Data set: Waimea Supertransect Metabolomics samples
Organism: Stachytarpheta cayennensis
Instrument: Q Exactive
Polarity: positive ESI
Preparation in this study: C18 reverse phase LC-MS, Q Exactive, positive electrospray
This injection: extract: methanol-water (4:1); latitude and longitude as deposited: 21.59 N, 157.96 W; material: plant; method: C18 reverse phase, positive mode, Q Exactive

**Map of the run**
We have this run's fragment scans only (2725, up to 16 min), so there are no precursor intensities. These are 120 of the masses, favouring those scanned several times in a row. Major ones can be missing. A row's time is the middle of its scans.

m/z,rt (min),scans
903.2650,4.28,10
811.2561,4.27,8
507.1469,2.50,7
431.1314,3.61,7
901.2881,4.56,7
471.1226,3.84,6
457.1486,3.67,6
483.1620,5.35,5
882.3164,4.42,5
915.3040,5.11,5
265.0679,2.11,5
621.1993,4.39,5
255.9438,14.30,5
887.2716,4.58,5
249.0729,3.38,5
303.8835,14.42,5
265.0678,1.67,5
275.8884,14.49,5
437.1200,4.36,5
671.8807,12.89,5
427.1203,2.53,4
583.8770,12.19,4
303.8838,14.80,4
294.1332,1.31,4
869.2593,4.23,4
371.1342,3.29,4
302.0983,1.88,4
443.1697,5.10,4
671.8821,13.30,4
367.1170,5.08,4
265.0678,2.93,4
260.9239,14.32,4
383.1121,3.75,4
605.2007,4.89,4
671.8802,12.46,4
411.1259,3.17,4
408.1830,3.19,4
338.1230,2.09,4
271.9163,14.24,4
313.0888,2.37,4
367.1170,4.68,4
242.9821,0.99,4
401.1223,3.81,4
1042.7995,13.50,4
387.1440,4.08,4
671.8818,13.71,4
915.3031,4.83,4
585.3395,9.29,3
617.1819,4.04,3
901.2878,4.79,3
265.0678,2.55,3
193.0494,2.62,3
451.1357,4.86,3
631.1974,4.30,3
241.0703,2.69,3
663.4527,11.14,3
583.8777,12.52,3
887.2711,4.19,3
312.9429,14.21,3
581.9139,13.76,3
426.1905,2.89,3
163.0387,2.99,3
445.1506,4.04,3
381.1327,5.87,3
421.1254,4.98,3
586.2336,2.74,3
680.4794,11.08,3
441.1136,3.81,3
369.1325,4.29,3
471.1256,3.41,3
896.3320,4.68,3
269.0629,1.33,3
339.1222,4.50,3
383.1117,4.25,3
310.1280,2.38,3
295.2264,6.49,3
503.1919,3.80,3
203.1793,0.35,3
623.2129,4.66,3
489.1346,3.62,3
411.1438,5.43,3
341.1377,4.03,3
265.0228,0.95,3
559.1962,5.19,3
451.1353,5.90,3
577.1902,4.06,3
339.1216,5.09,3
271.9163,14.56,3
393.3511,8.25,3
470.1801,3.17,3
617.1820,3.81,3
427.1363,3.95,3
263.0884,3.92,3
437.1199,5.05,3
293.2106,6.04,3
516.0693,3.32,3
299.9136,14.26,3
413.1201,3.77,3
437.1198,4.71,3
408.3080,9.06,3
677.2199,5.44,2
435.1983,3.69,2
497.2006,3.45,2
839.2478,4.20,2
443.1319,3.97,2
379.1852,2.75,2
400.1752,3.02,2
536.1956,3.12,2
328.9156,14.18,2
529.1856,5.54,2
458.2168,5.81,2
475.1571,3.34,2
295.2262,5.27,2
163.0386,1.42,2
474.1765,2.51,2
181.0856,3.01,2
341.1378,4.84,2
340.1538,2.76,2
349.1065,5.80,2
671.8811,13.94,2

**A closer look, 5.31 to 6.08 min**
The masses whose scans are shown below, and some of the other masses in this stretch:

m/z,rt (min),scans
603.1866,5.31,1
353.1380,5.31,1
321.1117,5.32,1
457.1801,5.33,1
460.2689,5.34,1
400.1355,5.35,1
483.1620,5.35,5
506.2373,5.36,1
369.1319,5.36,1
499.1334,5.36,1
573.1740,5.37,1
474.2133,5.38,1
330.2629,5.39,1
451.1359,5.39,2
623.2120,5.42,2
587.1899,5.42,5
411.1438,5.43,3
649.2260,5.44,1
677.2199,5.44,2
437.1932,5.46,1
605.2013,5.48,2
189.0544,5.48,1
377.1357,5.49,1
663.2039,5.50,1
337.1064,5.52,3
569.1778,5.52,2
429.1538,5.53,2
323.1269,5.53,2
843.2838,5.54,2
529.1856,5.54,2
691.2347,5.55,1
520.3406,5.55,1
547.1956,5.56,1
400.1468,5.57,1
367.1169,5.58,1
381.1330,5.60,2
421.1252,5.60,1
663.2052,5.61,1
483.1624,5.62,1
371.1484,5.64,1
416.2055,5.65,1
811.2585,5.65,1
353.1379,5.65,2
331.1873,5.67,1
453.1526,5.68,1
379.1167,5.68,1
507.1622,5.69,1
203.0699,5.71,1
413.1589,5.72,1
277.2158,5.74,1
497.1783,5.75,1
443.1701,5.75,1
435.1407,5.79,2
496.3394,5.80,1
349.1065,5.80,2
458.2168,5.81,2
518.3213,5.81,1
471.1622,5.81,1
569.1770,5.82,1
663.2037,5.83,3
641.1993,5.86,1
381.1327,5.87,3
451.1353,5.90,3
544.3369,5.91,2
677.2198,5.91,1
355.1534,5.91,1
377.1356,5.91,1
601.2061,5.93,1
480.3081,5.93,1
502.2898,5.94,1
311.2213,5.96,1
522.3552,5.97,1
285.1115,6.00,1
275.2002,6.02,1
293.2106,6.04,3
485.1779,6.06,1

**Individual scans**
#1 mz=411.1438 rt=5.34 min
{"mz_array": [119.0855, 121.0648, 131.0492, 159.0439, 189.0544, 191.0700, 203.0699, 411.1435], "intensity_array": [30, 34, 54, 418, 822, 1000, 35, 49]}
Ion formula probably C23H23O7+. This ion alone may not settle the call.
Fragment ions:
411.1435 C23H23O7+ precursor
191.0700 C11H11O3+
189.0544 C11H9O3+
159.0439 C10H7O2+
131.0492 C9H7O+

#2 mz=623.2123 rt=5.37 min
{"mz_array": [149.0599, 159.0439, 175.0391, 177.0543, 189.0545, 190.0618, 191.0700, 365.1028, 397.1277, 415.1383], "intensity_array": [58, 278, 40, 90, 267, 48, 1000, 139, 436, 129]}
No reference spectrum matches. Candidate ion formulas, none certain: C33H35O12+ 0.61. Top candidate: [M+H]+ of C33H34O12. If C33H35O12+: fragment formulas: 415.1383 C22H23O8+, 397.1277 C22H21O7+, 365.1028 C21H17O6+, 191.0700 C11H11O3+, 189.0545 C11H9O3+, 177.0543 C10H9O3+, 175.0391 C10H7O3+, 159.0439 C10H7O2+, 149.0599 C9H9O2+.

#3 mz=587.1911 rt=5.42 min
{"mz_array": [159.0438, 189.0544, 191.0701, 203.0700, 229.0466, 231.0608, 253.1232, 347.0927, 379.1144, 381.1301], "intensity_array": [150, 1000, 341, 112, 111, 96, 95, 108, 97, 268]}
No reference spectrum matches. No formula scored well.

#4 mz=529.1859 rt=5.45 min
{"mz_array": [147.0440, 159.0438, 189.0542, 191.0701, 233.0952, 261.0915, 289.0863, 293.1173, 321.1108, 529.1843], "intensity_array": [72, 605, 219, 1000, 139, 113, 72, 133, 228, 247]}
Likely formula C31H28O8 ([M+H]+, ion C31H29O8+). A better scan would help confirm this.
Fragment ions:
529.1843 C31H29O8+ precursor
293.1173 C19H17O3+
289.0863 C19H13O3+
261.0915 C18H13O2+
191.0701 C11H11O3+
189.0542 C11H9O3+
159.0438 C10H7O2+
147.0440 C9H7O2+

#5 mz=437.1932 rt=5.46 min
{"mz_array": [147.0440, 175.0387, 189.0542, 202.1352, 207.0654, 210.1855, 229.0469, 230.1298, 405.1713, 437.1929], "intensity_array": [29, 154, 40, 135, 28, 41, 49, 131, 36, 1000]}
Ion formula probably C24H30NaO6+. This ion alone may not settle the call.
Fragment ions:
437.1929 C24H30NaO6+ precursor
230.1298 C15H18O2+•
229.0469 C11H10NaO4+
207.0654 C11H11O4+
202.1352 C14H18O+•
189.0542 C11H9O3+
175.0387 C10H7O3+
147.0440 C9H7O2+

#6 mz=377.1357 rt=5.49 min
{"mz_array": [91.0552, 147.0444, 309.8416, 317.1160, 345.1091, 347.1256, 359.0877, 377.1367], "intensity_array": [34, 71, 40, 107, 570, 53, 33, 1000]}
Ion formula probably C21H22NaO5+.
Fragment ions:
377.1367 C21H22NaO5+ precursor
347.1256 C20H20NaO4+ (CH2O lost)
345.1091 C20H18NaO4+ (CH4O lost)
317.1160 C19H18NaO3+ (C2H4O2 lost)
147.0444 C9H7O2+
91.0552 C7H7+

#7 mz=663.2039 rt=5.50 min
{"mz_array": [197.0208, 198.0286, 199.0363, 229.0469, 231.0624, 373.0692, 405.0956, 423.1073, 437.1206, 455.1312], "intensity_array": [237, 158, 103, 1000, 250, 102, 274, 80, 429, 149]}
Likely formula C33H36O13 ([M+Na]+, ion C33H36NaO13+).
Fragment ions:
455.1312 C22H24NaO9+
437.1206 C22H22NaO8+
423.1073 C23H19O8+
405.0956 C21H18NaO7+
373.0692 C20H14NaO6+
231.0624 C11H12NaO4+
229.0469 C11H10NaO4+
199.0363 C10H8NaO3+
198.0286 C10H7NaO3+•
197.0208 C10H6NaO3+

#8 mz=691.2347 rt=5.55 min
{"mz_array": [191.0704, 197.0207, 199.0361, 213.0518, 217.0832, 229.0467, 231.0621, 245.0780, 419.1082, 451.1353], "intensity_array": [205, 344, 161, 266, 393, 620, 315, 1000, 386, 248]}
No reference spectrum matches. No formula scored well.

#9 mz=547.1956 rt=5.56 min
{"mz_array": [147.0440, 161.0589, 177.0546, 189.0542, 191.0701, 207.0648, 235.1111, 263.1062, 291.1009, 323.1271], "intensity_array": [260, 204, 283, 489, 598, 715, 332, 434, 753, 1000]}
Ion formula probably C31H31O9+. This ion alone may not settle the call.
Fragment ions:
291.1009 C19H15O3+
263.1062 C18H15O2+
235.1111 C17H15O+
207.0648 C11H11O4+
191.0701 C11H11O3+
189.0542 C11H9O3+
177.0546 C10H9O3+
161.0589 C10H9O2+
147.0440 C9H7O2+

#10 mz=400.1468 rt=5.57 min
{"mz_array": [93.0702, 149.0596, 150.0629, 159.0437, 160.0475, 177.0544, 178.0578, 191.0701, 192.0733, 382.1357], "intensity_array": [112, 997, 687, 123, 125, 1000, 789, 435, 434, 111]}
Ion formula probably C22H23O7+. The selected precursor is its M+1 isotope peak.

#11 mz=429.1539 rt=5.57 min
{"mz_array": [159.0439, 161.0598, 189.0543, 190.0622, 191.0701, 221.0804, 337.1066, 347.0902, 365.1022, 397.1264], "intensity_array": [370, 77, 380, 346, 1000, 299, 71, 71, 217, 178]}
Likely formula C23H24O8 ([M+H]+, ion C23H25O8+).
Fragment ions:
365.1022 C21H17O6+
337.1066 C20H17O5+ (C3H8O3 lost)
221.0804 C12H13O4+
191.0701 C11H11O3+
190.0622 C11H10O3+•
189.0543 C11H9O3+
161.0598 C10H9O2+
159.0439 C10H7O2+
Chance of each structure for C23H24O8 [M+H]+:
COC(=O)C=Cc1ccc(OCOc2ccc(C=CC(=O)OC)cc2OC)c(OC)c1, p=18%
COC(=O)C=Cc1cc(OC)c2c(c1)C(C(=O)OC)C(c1ccc(OC)c(OC)c1)O2, p=7%
other, p=75%

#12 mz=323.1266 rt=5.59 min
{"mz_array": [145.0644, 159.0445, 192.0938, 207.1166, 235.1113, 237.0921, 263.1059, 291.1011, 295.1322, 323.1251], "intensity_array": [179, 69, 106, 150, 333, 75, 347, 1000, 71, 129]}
Ion formula probably C20H19O4+.
Fragment ions:
323.1251 C20H19O4+ precursor
295.1322 C19H19O3+ (CO lost)
291.1011 C19H15O3+ (CH4O lost)
237.0921 C16H13O2+ (C4H6O2 lost)
235.1113 C17H15O+ (C3H4O3 lost)
207.1166 C16H15+ (C4H4O4 lost)
192.0938 C15H12+•
159.0445 C10H7O2+ (C10H12O2 lost)
145.0644 C10H9O+ (C10H10O3 lost)

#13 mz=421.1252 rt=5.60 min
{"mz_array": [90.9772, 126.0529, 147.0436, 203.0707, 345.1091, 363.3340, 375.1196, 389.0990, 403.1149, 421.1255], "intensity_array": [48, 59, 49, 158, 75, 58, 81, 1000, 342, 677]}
Ion formula probably C22H22NaO7+.
Fragment ions:
421.1255 C22H22NaO7+ precursor
403.1149 C22H20NaO6+ (H2O lost)
389.0990 C21H18NaO6+ (CH4O lost)
345.1091 C20H18NaO4+ (C2H4O3 lost)
203.0707 C12H11O3+
147.0436 C9H7O2+

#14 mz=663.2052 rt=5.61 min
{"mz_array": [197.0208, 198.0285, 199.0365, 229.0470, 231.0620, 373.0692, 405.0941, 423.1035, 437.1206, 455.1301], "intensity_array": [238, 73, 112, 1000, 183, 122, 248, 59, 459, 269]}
Likely formula C33H36O13 ([M+Na]+, ion C33H36NaO13+).
Fragment ions:
437.1206 C22H22NaO8+
405.0941 C21H18NaO7+
373.0692 C20H14NaO6+
229.0470 C11H10NaO4+
199.0365 C10H8NaO3+
197.0208 C10H6NaO3+

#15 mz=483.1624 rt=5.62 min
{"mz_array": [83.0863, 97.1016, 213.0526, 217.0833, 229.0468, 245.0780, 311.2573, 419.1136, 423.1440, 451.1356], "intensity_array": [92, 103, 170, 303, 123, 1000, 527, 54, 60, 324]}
Likely formula C24H28O9 ([M+Na]+, ion C24H28NaO9+).
Fragment ions:
451.1356 C23H24NaO8+ (CH4O lost)
423.1440 C24H23O7+
245.0780 C12H14NaO4+
229.0468 C11H10NaO4+
217.0833 C11H14NaO3+
213.0526 C11H10NaO3+
97.1016 C7H13+
83.0863 C6H11+

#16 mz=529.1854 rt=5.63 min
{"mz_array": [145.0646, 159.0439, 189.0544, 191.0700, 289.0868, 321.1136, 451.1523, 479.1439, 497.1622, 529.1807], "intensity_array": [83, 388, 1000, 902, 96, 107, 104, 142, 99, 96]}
Likely formula C31H28O8 ([M+H]+, ion C31H29O8+). A better scan would help confirm this.
Fragment ions:
529.1807 C31H29O8+ precursor
289.0868 C19H13O3+
191.0700 C11H11O3+
189.0544 C11H9O3+
159.0439 C10H7O2+
145.0646 C10H9O+

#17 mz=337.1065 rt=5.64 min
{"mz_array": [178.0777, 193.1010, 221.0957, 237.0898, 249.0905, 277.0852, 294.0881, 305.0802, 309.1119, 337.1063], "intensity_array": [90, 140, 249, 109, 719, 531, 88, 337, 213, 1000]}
Ion formula probably C20H17O5+.
Fragment ions:
337.1063 C20H17O5+ precursor
309.1119 C19H17O4+ (CO lost)
305.0802 C19H13O4+ (CH4O lost)
294.0881 C18H14O4+•
249.0905 C17H13O2+ (C3H4O3 lost)
221.0957 C16H13O+ (C4H4O4 lost)
193.1010 C15H13+ (C5H4O5 lost)
178.0777 C14H10+•

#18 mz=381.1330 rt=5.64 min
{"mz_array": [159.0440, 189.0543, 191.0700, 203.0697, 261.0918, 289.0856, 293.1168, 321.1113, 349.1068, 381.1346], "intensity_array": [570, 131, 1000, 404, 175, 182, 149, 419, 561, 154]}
Ion formula probably C22H21O6+.
Fragment ions:
381.1346 C22H21O6+ precursor
349.1068 C21H17O5+ (CH4O lost)
293.1168 C19H17O3+ (C3H4O3 lost)
289.0856 C19H13O3+ (C3H8O3 lost)
261.0918 C18H13O2+ (C4H8O4 lost)
203.0697 C12H11O3+ (C10H10O3 lost)
191.0700 C11H11O3+ (C11H10O3 lost)
189.0543 C11H9O3+ (C11H12O3 lost)
159.0440 C10H7O2+

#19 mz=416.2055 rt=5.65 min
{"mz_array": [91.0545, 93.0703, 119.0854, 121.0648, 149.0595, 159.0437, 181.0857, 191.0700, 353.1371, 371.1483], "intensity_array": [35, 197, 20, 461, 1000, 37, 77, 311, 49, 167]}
Ion formula probably C23H30NO6+.
Fragment ions:
371.1483 C21H23O6+ (C2H7N lost)
191.0700 C11H11O3+
181.0857 C10H13O3+
149.0595 C9H9O2+
121.0648 C8H9O+
93.0703 C7H9+

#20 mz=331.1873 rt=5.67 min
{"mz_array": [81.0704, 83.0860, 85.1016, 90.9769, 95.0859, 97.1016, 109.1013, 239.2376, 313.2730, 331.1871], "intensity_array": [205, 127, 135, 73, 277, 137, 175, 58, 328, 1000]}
Ion formula probably C18H28NaO4+. This ion alone may not settle the call.
Fragment ions:
331.1871 C18H28NaO4+ precursor
109.1013 C8H13+
97.1016 C7H13+
95.0859 C7H11+
85.1016 C6H13+
83.0860 C6H11+
81.0704 C6H9+

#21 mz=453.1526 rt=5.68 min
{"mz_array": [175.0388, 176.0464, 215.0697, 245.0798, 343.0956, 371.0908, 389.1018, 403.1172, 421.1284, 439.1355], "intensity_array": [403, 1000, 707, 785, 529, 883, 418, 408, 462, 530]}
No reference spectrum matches. No formula scored well. Precursor loses CH4O to 421.1284.

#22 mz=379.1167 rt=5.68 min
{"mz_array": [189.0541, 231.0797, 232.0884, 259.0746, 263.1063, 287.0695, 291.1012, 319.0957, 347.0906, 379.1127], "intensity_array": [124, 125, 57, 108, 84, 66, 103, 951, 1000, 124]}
The ion is C22H19O6+.

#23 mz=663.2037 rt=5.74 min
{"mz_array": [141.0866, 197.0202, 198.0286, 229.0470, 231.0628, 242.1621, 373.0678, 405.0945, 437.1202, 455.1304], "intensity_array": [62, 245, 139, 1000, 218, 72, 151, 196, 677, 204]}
Likely formula C33H36O13 ([M+Na]+, ion C33H36NaO13+).
Fragment ions:
455.1304 C22H24NaO9+
437.1202 C22H22NaO8+
405.0945 C21H18NaO7+
373.0678 C20H14NaO6+
231.0628 C11H12NaO4+
229.0470 C11H10NaO4+
198.0286 C10H7NaO3+•
197.0202 C10H6NaO3+

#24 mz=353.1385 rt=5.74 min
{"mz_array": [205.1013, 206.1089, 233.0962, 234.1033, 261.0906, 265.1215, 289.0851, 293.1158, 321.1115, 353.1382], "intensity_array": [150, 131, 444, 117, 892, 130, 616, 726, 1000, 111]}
The ion is C21H21O5+.

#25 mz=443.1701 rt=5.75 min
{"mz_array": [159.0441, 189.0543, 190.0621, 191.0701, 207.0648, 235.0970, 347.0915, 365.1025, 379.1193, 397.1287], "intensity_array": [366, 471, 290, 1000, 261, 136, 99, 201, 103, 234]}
Likely formula C24H26O8 ([M+H]+, ion C24H27O8+).
Fragment ions:
397.1287 C22H21O7+ (C2H6O lost)
365.1025 C21H17O6+
347.0915 C21H15O5+
235.0970 C13H15O4+
207.0648 C11H11O4+
191.0701 C11H11O3+
190.0621 C11H10O3+•
189.0543 C11H9O3+
159.0441 C10H7O2+

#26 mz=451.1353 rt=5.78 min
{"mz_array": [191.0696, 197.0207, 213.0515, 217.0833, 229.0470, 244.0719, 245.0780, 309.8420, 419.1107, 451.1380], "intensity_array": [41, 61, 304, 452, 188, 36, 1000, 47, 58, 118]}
Likely formula C23H24O8 ([M+Na]+, ion C23H24NaO8+).
Fragment ions:
451.1380 C23H24NaO8+ precursor
419.1107 C22H20NaO7+ (CH4O lost)
245.0780 C12H14NaO4+
229.0470 C11H10NaO4+
217.0833 C11H14NaO3+
213.0515 C11H10NaO3+
197.0207 C10H6NaO3+
191.0696 C11H11O3+

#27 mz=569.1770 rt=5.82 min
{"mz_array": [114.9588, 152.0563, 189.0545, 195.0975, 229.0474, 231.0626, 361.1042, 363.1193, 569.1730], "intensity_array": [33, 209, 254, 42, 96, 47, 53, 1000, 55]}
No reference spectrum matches. Candidate ion formulas, none certain: C29H33N2O6S2+ 0.15.

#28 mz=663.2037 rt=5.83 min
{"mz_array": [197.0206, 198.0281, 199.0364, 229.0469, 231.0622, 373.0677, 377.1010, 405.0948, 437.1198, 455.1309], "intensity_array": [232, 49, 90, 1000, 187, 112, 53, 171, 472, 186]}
Likely formula C33H36O13 ([M+Na]+, ion C33H36NaO13+).
Fragment ions:
455.1309 C22H24NaO9+
405.0948 C21H18NaO7+
377.1010 C20H18NaO6+
373.0677 C20H14NaO6+
231.0622 C11H12NaO4+
229.0469 C11H10NaO4+
199.0364 C10H8NaO3+
197.0206 C10H6NaO3+

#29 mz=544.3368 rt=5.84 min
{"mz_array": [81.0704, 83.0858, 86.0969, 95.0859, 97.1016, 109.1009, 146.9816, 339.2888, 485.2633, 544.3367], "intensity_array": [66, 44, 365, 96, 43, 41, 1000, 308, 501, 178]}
Probably LPC 18:1, C26H52NO7P, as [M+Na]+.
Fragment ions:
544.3367 C26H52NNaO7P+ precursor
485.2633 C23H43NaO7P+ (C3H9N lost)
339.2888 C21H39O3+
146.9816 C2H5NaO4P+
109.1009 C8H13+
97.1016 C7H13+
95.0859 C7H11+
86.0969 C5H12N+
83.0858 C6H11+
81.0704 C6H9+

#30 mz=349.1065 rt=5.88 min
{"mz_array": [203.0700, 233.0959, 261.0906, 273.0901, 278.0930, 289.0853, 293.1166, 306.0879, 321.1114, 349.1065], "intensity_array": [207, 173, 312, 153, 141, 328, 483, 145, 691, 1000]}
Likely formula C21H16O5 ([M+H]+, ion C21H17O5+).
Fragment ions:
349.1065 C21H17O5+ precursor
293.1166 C19H17O3+ (C2O2 lost)
289.0853 C19H13O3+ (C2H4O2 lost)
261.0906 C18H13O2+ (C3H4O3 lost)
233.0959 C17H13O+ (C4H4O4 lost)
203.0700 C12H11O3+ (C9H6O2 lost)

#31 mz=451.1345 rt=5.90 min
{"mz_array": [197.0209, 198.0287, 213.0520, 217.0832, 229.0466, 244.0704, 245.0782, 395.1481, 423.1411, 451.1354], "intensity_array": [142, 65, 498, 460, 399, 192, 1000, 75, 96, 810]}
Likely formula C23H24O8 ([M+Na]+, ion C23H24NaO8+).
Fragment ions:
451.1354 C23H24NaO8+ precursor
423.1411 C22H24NaO7+ (CO lost)
245.0782 C12H14NaO4+
244.0704 C12H13NaO4+•
229.0466 C11H10NaO4+
217.0832 C11H14NaO3+
213.0520 C11H10NaO3+
197.0209 C10H6NaO3+

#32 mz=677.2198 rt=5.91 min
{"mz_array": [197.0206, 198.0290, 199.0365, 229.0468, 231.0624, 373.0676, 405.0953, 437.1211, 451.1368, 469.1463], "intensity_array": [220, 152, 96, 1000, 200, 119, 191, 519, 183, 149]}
Likely formula C34H38O13 ([M+Na]+, ion C34H38NaO13+).
Fragment ions:
469.1463 C23H26NaO9+
451.1368 C23H24NaO8+
437.1211 C22H22NaO8+
405.0953 C21H18NaO7+
373.0676 C20H14NaO6+
231.0624 C11H12NaO4+
229.0468 C11H10NaO4+
199.0365 C10H8NaO3+
198.0290 C10H7NaO3+•
197.0206 C10H6NaO3+

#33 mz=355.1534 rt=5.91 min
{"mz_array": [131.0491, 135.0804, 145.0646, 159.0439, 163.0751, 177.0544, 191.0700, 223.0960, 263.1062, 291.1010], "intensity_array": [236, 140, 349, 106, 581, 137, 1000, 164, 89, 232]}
The ion is C21H23O5+.
Fragment ions:
291.1010 C19H15O3+
263.1062 C18H15O2+ (C3H8O3 lost)
223.0960 C12H15O4+ (C9H8O lost)
191.0700 C11H11O3+ (C10H12O2 lost)
177.0544 C10H9O3+ (C11H14O2 lost)
163.0751 C10H11O2+ (C11H12O3 lost)
159.0439 C10H7O2+ (C11H16O3 lost)
145.0646 C10H9O+
135.0804 C9H11O+
131.0491 C9H7O+

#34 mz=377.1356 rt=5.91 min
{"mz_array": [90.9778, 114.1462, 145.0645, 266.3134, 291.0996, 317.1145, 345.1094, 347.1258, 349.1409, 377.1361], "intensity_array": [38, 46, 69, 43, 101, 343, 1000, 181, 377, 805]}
Likely formula C21H22O5 ([M+Na]+, ion C21H22NaO5+).
Fragment ions:
377.1361 C21H22NaO5+ precursor
349.1409 C20H22NaO4+ (CO lost)
347.1258 C20H20NaO4+ (CH2O lost)
345.1094 C20H18NaO4+ (CH4O lost)
317.1145 C19H18NaO3+ (C2H4O2 lost)
291.0996 C17H16NaO3+ (C4H6O2 lost)
145.0645 C10H9O+
Chance of each structure for C21H22O5 [M+Na]+:
Futoquinol, C=CCC1=CC(OC)(C(C)=Cc2ccc3c(c2)OCO3)C(OC)=CC1=O, p=5%
COc1cc(C)c2c(c1)C(OC)C1=C(C=C2)C(=O)C(C(C)C)=C(O)C1=O, p=5%
COC(=O)C1=C(C(=O)OC)C2=C(C)C=CC(C(C)C)=CC2=C(C=O)C=C1, p=4%
other, p=86%

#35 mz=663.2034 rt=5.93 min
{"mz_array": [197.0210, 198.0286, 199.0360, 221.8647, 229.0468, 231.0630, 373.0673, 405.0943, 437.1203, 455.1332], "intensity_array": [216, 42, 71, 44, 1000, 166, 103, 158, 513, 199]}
Likely formula C33H36O13 ([M+Na]+, ion C33H36NaO13+).
Fragment ions:
455.1332 C24H23O9+
437.1203 C22H22NaO8+
405.0943 C21H18NaO7+
231.0630 C11H12NaO4+
229.0468 C11H10NaO4+
199.0360 C10H8NaO3+
197.0210 C10H6NaO3+

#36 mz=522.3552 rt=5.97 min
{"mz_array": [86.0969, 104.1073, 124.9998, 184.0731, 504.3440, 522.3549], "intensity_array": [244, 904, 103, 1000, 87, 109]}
Appears at about the same time as scan 29, and together they fit one molecule, C26H52NO7P, as [M+Na]+ there and [M+H]+ here. Lipid: LPC 18:1 (C26H52NO7P, [M+H]+). The chain is known only by its carbons and double bonds.
Fragment ions:
522.3549 C26H53NO7P+ precursor
504.3440 C26H51NO6P+ (H2O lost)
184.0731 C5H15NO4P+
124.9998 C2H6O4P+
104.1073 C5H14NO+
86.0969 C5H12N+

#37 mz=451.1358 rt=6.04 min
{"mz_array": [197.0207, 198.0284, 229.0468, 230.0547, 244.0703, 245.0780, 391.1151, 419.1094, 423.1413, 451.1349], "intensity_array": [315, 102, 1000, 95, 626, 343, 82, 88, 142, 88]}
Likely formula C23H24O8 ([M+Na]+, ion C23H24NaO8+).
Fragment ions:
451.1349 C23H24NaO8+ precursor
423.1413 C22H24NaO7+ (CO lost)
419.1094 C22H20NaO7+ (CH4O lost)
391.1151 C21H20NaO6+ (C2H4O2 lost)
245.0780 C12H14NaO4+
244.0703 C12H13NaO4+•
229.0468 C11H10NaO4+
198.0284 C10H7NaO3+•
197.0207 C10H6NaO3+

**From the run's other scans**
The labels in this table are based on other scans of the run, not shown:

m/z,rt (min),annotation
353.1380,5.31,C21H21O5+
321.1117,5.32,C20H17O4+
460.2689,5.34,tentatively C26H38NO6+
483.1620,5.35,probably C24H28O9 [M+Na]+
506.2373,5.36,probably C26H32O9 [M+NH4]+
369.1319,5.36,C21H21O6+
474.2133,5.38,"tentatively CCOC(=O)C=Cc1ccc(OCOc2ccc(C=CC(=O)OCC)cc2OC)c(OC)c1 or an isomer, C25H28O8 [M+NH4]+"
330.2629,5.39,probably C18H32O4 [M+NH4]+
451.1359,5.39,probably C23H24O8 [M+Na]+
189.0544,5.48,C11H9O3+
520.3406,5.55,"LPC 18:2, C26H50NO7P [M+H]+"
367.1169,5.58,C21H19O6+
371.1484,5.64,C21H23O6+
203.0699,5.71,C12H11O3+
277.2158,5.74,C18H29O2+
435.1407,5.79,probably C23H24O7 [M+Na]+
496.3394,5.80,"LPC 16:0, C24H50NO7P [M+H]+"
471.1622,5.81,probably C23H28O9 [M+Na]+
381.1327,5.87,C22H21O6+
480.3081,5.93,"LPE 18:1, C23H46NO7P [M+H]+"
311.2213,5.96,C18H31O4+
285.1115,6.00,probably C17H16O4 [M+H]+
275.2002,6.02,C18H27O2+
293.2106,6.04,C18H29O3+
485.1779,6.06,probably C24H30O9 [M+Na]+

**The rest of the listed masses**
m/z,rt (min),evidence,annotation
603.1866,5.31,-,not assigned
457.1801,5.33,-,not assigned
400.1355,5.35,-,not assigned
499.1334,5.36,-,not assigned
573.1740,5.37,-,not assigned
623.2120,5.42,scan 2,not assigned
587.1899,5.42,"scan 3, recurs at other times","not assigned (perhaps background, or a peak's tail)"
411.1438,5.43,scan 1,tentatively C23H23O7+
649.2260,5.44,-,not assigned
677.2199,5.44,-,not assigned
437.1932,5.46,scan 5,tentatively C24H30NaO6+
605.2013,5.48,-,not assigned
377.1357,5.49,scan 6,tentatively C21H22NaO5+
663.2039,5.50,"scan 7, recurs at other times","probably C33H36O13 [M+Na]+ (perhaps background, or a peak's tail)"
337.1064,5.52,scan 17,tentatively C20H17O5+
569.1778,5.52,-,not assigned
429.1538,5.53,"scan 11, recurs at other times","probably C23H24O8 [M+H]+ (perhaps background, or a peak's tail)"
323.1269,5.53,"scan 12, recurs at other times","tentatively C20H19O4+ (perhaps background, or a peak's tail)"
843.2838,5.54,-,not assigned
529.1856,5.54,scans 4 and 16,probably C31H28O8 [M+H]+
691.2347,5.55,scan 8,not assigned
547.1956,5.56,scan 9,tentatively C31H31O9+
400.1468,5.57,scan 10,perhaps an isotope peak of C22H23O7+
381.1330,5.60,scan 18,tentatively C22H21O6+
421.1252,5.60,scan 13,tentatively C22H22NaO7+
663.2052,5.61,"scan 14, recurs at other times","probably C33H36O13 [M+Na]+ (perhaps background, or a peak's tail)"
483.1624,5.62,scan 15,probably C24H28O9 [M+Na]+
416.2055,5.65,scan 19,tentatively C23H30NO6+
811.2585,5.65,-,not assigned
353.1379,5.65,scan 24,probably C21H21O5+
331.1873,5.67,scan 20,tentatively C18H28NaO4+
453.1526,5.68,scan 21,not assigned
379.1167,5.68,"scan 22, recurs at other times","probably C22H19O6+ (perhaps background, or a peak's tail)"
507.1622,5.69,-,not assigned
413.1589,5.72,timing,probably [M+H]+ of the molecule that gives 435.1407 (C23H24O7)
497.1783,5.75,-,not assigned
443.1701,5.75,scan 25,probably C24H26O8 [M+H]+
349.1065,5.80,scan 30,probably C21H16O5 [M+H]+
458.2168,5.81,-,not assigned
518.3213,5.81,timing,probably [M+Na]+ of the molecule that gives 496.3394 (LPC 16:0)
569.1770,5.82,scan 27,not assigned
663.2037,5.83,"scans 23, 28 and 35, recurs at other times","probably C33H36O13 [M+Na]+ (perhaps background, or a peak's tail)"
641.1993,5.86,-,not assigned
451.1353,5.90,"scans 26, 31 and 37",probably C23H24O8 [M+Na]+
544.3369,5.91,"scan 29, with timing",probably [M+Na]+ of the molecule that gives 522.3552 (LPC 18:1)
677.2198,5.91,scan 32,probably C34H38O13 [M+Na]+
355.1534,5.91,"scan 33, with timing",probably [M+H]+ of the molecule that gives 377.1356 (C21H22O5)
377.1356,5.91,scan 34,probably C21H22O5 [M+Na]+
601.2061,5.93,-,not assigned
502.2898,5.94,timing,probably [M+Na]+ of the molecule that gives 480.3081 (LPE 18:1)
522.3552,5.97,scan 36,"LPC 18:1, C26H52NO7P [M+H]+"

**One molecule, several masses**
- At 5.79 min, 2 masses probably come from one molecule, C23H24O7: 435.1407 [M+Na]+ and 413.1589 [M+H]+.
- At 5.80 min, 2 masses probably come from one molecule, LPC 16:0 (C24H50NO7P): 496.3394 [M+H]+ and 518.3213 [M+Na]+.
- At 5.91 min, 2 masses probably come from one molecule, C21H22O5: 377.1356 [M+Na]+ and 355.1534 [M+H]+.
- At 5.93 min, 2 masses probably come from one molecule, LPE 18:1 (C23H46NO7P): 480.3081 [M+H]+ and 502.2898 [M+Na]+.
- At 5.97 min, 2 masses probably come from one molecule, LPC 18:1 (C26H52NO7P): 522.3552 [M+H]+ and 544.3369 [M+Na]+.